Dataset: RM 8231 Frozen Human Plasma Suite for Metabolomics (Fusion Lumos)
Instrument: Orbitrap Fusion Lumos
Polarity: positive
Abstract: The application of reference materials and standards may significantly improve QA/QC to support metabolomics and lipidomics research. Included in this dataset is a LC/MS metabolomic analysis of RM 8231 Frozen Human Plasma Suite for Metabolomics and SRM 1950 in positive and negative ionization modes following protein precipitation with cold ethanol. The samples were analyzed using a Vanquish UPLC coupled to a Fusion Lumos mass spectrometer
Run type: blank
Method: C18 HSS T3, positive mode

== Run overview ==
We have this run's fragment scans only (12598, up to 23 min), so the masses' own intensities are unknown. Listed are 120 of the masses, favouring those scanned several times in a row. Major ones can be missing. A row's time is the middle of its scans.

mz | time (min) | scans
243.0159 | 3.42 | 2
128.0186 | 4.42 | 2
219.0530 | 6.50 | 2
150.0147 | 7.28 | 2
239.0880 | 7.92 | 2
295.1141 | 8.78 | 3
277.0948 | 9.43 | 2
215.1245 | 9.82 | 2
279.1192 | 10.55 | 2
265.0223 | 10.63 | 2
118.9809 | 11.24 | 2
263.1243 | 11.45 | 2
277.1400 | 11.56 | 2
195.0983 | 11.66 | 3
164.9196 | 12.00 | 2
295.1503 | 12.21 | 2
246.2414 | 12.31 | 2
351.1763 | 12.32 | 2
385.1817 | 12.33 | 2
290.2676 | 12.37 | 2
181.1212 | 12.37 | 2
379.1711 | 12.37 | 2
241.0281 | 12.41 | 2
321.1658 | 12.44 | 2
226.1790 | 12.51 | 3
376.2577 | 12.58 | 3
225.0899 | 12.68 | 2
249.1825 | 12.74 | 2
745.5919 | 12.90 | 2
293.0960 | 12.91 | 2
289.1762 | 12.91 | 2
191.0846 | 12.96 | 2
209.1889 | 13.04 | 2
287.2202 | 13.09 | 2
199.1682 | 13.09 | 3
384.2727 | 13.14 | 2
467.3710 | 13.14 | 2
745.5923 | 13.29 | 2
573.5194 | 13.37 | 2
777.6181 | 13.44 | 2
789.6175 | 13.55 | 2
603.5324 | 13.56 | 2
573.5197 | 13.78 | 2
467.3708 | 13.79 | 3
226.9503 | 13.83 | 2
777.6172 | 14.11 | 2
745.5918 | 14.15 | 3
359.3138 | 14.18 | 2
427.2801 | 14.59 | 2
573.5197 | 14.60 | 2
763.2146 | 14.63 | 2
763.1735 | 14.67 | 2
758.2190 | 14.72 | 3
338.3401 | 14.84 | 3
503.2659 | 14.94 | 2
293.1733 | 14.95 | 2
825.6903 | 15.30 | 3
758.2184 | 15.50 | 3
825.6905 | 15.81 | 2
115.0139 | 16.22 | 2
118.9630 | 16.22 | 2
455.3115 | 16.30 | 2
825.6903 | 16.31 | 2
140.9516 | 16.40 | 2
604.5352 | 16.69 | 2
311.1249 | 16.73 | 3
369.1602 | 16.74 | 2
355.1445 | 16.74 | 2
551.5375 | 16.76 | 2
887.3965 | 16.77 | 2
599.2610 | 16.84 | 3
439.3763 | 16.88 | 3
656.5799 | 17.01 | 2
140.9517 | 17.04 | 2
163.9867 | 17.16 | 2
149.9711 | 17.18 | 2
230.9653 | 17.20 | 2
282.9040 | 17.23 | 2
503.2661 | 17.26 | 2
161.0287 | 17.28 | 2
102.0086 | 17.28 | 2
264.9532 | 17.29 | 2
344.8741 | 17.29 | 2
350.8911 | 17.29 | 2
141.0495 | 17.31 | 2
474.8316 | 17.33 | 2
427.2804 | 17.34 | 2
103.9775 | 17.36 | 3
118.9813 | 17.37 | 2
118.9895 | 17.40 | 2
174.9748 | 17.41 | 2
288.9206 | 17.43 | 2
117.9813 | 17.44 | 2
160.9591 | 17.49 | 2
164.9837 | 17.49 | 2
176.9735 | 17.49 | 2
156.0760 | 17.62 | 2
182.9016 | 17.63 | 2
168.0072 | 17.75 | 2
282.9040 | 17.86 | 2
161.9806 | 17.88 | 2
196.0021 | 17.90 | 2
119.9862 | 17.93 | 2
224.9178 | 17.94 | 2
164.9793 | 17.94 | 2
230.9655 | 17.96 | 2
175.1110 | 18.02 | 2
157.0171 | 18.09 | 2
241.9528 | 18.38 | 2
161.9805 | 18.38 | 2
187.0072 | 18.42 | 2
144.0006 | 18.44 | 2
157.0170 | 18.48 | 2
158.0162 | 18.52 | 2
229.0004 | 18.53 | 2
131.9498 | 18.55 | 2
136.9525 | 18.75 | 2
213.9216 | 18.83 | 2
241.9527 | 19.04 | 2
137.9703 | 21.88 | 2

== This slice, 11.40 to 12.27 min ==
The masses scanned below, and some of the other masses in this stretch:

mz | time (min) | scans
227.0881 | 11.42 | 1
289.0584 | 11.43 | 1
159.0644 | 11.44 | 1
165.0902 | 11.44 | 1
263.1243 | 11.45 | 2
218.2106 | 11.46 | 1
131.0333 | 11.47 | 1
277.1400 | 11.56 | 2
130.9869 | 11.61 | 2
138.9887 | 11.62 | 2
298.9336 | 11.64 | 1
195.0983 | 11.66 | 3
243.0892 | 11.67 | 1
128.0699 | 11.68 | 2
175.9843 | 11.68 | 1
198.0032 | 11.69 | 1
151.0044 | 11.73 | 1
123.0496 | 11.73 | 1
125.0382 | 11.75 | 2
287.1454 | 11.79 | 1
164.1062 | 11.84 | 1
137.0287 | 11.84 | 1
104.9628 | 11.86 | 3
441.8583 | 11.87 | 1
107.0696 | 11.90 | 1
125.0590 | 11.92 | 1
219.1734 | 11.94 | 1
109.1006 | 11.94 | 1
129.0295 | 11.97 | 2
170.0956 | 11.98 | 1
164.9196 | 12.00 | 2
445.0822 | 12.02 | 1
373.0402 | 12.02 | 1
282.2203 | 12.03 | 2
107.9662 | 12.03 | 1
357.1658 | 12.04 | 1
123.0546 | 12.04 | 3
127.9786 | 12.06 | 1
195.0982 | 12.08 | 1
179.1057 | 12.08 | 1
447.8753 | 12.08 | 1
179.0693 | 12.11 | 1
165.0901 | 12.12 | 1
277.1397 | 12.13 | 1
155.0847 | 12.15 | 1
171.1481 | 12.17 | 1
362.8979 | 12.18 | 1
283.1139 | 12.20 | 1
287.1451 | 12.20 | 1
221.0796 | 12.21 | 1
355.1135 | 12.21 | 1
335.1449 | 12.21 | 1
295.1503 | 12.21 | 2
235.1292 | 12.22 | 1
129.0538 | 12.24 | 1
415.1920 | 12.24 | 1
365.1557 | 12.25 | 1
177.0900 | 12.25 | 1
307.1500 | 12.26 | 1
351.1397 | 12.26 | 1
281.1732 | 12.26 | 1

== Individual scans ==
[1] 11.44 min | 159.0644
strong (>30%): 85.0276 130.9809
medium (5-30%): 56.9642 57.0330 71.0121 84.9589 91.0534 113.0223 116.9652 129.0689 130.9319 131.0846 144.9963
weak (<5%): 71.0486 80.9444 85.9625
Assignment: C7H11O4+; most likely C7H10O4 as [M+H]+. No structure assigned. Estimated probability 0.91.
Peaks:
- 113.0223 C5H5O3+ (C2H6O lost)
- 85.0276 C4H5O2+ (C3H6O2 lost)
- 71.0486 C4H7O+ (C3H4O3 lost)
- 71.0121 C3H3O2+ (C4H8O2 lost)
- 57.0330 C3H5O+ (C4H6O3 lost)

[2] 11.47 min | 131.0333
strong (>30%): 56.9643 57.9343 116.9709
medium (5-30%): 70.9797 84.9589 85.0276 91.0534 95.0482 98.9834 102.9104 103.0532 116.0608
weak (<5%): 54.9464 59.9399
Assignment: Tentative composition C5H7O4+. Much of the strong signal is not assigned to this ion.

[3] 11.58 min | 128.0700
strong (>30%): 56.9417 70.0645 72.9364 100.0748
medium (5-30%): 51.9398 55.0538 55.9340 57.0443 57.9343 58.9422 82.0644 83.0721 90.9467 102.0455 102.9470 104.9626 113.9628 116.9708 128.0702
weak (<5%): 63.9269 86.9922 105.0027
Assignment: Losses from the precursor: CO to 100.0748, CH2O2 to 82.0644. By mass alone: 82.0644 C5H8N+, 70.0645 C4H8N+, 57.0443 C2H5N2+, 55.0538 C4H7+. Often a marker: 70.0645 (proline immonium); isomers are possible. No confident formula. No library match.

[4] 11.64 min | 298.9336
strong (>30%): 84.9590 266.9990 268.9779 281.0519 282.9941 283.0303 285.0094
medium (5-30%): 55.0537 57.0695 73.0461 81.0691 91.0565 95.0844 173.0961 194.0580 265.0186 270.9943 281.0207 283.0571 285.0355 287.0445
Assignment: By mass alone: 95.0844 C7H11+, 81.0691 C6H9+, 57.0695 C4H9+, 55.0537 C4H7+. No confident formula. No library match.

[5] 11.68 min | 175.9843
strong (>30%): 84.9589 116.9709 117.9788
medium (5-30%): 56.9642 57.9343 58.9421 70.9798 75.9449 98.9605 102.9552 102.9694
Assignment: Likely inorganic or metal-containing ion. Estimated probability 0.80.

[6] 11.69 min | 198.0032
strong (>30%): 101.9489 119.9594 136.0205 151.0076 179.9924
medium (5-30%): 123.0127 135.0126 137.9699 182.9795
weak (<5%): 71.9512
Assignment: C8H8NOS2+; most likely C8H7NOS2 as [M+H]+. No structure assigned. Estimated probability 0.92.
Peaks:
- 182.9795 C7H5NOS2+•
- 179.9924 C8H6NS2+ (H2O lost)
- 151.0076 C7H5NOS+•
- 136.0205 C7H6NS+ (CH2OS lost)
- 135.0126 C7H5NS+•
- 123.0127 C6H5NS+•
Ranked candidates for C8H7NOS2 [M+H]+:
- 2-methylsulfinyl-1,3-benzothiazole, CS(=O)c1nc2ccccc2s1 (in silico): 0.21
- something else: 0.79

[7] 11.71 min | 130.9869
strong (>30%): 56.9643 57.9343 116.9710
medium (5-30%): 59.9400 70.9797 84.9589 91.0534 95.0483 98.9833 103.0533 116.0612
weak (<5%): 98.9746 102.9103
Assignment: Likely inorganic or metal-containing ion. Estimated probability 0.80.

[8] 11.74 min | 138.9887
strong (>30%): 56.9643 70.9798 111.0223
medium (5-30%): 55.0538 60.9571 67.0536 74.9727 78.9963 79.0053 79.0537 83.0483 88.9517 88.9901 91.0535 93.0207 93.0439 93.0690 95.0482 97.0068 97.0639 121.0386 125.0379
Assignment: Likely calcium adduct ion: CaC5H7S+. Estimated probability 0.64.

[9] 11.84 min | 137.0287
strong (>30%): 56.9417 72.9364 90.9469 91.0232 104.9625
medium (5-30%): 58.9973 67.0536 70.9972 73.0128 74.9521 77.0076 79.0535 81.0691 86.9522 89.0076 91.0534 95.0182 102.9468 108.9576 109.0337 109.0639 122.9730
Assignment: Losses from the precursor: CO to 109.0337, CH2O2 to 91.0232, C2H4O2 to 77.0076. By mass alone: 91.0534 C7H7+. No confident formula. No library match.

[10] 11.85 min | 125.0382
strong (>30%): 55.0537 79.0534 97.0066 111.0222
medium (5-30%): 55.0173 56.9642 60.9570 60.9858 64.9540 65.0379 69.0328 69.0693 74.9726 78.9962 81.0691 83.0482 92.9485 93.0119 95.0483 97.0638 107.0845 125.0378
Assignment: Losses from the precursor: C2H4 to 97.0066, CH4O to 93.0119, C2H6O to 78.9962. No confident formula. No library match.

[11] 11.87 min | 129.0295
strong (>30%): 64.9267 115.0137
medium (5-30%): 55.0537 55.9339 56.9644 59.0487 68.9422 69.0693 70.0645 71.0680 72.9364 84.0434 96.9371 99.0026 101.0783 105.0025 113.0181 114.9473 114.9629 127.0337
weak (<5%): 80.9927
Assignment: Likely magnesium adduct ion: MgC6H5N2+. A better scan would help confirm this. Estimated probability 0.89.

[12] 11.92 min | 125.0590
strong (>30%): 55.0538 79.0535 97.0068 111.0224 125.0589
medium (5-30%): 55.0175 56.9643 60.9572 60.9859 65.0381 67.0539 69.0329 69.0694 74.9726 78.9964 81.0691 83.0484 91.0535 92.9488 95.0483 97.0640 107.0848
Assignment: C7H9O2+; most likely C7H8O2 as [M+H]+. No structure assigned.

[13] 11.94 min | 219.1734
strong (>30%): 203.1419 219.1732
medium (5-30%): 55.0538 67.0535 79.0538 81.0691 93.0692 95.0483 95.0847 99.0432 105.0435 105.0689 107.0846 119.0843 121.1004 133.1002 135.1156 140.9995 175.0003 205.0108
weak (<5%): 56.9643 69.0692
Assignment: Ion formula C15H23O+; adduct and structure open. Estimated probability 1.00.
Peaks:
- 219.1732 C15H23O+ precursor
- 203.1419 C14H19O+ (CH4 lost)
- 135.1156 C10H15+ (C5H8O lost)
- 133.1002 C10H13+ (C5H10O lost)
- 121.1004 C9H13+ (C6H10O lost)
- 119.0843 C9H11+ (C6H12O lost)
- 107.0846 C8H11+ (C7H12O lost)
- 105.0689 C8H9+ (C7H14O lost)
- 95.0847 C7H11+ (C8H12O lost)
- 95.0483 C6H7O+ (C9H16 lost)
- 93.0692 C7H9+ (C8H14O lost)
- 81.0691 C6H9+ (C9H14O lost)
- 79.0538 C6H7+ (C9H16O lost)
- 69.0692 C5H9+ (C10H14O lost)
- 67.0535 C5H7+ (C10H16O lost)
- 55.0538 C4H7+ (C11H16O lost)
Ranked candidates:
- 3,5-Di-tert-butyl-4-hydroxybenzyl alcohol, CC(C)(C)c1cc(CO)cc(C(C)(C)C)c1O as [M+H-H2O]+: 0.19
- Muurolladie-3-One, CC1=CC2C(CC1=O)C(C)=CCC2C(C)C as [M+H]+: 0.04
- something else: 0.77

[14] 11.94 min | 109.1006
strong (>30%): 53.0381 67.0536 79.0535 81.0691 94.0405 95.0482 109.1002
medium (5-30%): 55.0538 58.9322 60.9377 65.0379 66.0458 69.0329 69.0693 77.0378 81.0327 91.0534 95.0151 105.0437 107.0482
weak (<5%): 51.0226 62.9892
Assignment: Ion formula C8H13+; adduct and structure open. May be an in-source fragment. Estimated probability 0.99.
Peaks:
- 109.1002 C8H13+ precursor
- 81.0691 C6H9+ (C2H4 lost)
- 79.0535 C6H7+ (C2H6 lost)
- 69.0693 C5H9+ (C3H4 lost)
- 67.0536 C5H7+ (C3H6 lost)
- 65.0379 C5H5+ (C3H8 lost)
- 55.0538 C4H7+ (C4H6 lost)
- 53.0381 C4H5+ (C4H8 lost)
- 51.0226 C4H3+ (C4H10 lost)

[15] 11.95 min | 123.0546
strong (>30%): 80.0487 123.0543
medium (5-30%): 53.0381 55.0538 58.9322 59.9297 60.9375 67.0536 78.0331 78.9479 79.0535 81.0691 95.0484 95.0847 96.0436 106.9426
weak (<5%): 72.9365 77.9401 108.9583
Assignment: [M+H]+ of C6H6N2O: Nicotinamide, NC(=O)c1cccnc1. Estimated probability 0.95.
Peaks:
- 123.0543 C6H7N2O+ precursor
- 96.0436 C5H6NO+ (HCN lost)
- 80.0487 C5H6N+ (HNCO lost)
- 78.0331 C5H4N+ (CH3NO lost)
- 67.0536 C5H7+ (CN2O lost)
- 55.0538 C4H7+ (C2N2O lost)
- 53.0381 C4H5+ (C2H2N2O lost)
Ranked candidates for C6H6N2O [M+H]+:
- Nicotinamide, NC(=O)c1cccnc1: 0.95
- something else: 0.05

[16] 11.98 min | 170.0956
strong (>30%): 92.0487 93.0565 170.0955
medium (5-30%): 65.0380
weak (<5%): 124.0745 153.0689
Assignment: Ion formula C12H12N+; adduct and structure open. Estimated probability 1.00.
Peaks:
- 170.0955 C12H12N+ precursor
- 153.0689 C12H9+ (NH3 lost)
- 93.0565 C6H7N+•
- 92.0487 C6H6N+ (C6H6 lost)
- 65.0380 C5H5+ (C7H7N lost)

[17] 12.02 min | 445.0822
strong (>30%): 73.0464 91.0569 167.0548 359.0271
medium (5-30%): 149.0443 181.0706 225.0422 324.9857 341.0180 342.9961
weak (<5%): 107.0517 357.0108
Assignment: Likely siloxane background ion. Estimated probability 0.95.

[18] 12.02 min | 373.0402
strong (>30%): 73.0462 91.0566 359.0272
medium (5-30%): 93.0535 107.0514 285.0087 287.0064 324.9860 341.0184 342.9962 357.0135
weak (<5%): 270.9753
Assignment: Likely siloxane background ion. Estimated probability 0.95.

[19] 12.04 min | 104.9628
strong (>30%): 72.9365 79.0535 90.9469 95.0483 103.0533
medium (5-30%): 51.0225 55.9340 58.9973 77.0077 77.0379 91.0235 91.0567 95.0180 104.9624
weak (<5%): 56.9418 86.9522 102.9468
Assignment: Losses from the precursor: CH4O to 72.9365. No confident formula. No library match.

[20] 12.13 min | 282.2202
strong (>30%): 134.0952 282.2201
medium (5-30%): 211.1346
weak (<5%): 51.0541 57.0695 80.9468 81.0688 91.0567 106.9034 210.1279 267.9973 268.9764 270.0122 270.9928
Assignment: Ion formula C20H28N+; adduct and structure open. Estimated probability 0.98.
Peaks:
- 282.2201 C20H28N+ precursor
- 211.1346 C15H17N+•
- 134.0952 C9H12N+ (C11H16 lost)
- 81.0688 C6H9+
- 57.0695 C4H9+
Ranked candidates for C20H27N [M+H]+:
- N-phenyl-4-(2,4,4-trimethylpentan-2-yl)aniline, CC(C)(C)CC(C)(C)c1ccc(Nc2ccccc2)cc1: 0.14
- DBDPA, CC(C)(C)c1ccc(Nc2ccc(C(C)(C)C)cc2)cc1: 0.04
- something else: 0.82

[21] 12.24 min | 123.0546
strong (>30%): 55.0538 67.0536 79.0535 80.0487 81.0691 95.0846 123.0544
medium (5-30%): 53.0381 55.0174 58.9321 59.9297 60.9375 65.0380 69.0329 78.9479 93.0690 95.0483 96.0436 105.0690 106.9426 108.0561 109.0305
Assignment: [M+H]+ of C6H6N2O, probably Nicotinamide, NC(=O)c1cccnc1.

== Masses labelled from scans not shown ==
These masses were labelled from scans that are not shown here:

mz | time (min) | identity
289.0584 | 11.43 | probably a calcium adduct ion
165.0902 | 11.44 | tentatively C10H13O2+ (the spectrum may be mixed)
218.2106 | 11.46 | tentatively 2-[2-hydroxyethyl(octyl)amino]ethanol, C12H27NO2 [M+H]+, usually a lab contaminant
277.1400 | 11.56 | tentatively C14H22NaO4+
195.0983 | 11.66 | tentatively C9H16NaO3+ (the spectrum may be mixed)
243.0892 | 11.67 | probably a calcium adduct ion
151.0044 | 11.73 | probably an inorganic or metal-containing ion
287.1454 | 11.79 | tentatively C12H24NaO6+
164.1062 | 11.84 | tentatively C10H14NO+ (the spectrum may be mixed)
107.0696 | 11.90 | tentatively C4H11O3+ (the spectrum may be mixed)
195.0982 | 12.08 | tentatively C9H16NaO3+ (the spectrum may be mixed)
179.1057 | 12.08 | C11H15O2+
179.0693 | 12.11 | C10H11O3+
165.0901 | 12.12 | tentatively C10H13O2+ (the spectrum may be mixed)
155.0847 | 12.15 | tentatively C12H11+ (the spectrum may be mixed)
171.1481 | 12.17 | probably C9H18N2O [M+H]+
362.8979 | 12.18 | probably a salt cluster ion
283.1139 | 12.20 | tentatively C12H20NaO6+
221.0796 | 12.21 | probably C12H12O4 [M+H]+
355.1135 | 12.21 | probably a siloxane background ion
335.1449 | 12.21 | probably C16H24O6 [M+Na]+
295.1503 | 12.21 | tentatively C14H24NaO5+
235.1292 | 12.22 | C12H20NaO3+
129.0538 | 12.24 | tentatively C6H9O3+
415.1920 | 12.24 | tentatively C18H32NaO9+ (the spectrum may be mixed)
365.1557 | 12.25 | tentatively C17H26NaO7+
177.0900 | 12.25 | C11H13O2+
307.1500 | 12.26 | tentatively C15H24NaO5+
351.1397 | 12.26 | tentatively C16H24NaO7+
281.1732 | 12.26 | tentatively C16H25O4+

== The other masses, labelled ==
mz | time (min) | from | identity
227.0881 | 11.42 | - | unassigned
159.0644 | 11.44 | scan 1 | probably C7H10O4 [M+H]+
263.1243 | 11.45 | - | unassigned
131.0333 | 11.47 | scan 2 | tentatively C5H7O4+ (the spectrum may be mixed)
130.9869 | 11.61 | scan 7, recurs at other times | probably an inorganic or metal-containing ion (perhaps background, or a peak's tail)
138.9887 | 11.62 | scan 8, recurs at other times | probably a calcium adduct ion (perhaps background, or a peak's tail)
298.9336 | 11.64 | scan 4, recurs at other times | unassigned (perhaps background, or a peak's tail)
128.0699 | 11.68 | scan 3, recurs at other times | unassigned (perhaps background, or a peak's tail)
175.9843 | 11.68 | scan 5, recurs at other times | probably an inorganic or metal-containing ion (perhaps background, or a peak's tail)
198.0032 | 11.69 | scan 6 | probably C8H7NOS2 [M+H]+
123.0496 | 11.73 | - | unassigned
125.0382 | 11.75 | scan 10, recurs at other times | unassigned (perhaps background, or a peak's tail)
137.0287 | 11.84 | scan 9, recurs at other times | unassigned (perhaps background, or a peak's tail)
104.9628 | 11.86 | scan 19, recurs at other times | unassigned (perhaps background, or a peak's tail)
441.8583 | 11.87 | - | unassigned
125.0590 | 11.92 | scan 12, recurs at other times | probably C7H8O2 [M+H]+ (perhaps background, or a peak's tail)
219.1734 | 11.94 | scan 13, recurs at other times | C15H23O+ (perhaps background, or a peak's tail)
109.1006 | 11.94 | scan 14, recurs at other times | C8H13+ (perhaps background, or a peak's tail)
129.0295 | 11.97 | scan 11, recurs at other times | probably a magnesium adduct ion (perhaps background, or a peak's tail)
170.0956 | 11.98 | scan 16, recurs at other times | C12H12N+ (perhaps background, or a peak's tail)
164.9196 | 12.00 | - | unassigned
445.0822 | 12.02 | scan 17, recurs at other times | probably a siloxane background ion (perhaps background, or a peak's tail)
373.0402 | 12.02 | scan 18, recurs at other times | probably a siloxane background ion (perhaps background, or a peak's tail)
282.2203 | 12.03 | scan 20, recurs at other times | C20H28N+ (perhaps background, or a peak's tail)
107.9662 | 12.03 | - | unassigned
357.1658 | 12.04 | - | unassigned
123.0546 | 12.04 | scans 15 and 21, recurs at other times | Nicotinamide, C6H6N2O [M+H]+ (perhaps background, or a peak's tail)
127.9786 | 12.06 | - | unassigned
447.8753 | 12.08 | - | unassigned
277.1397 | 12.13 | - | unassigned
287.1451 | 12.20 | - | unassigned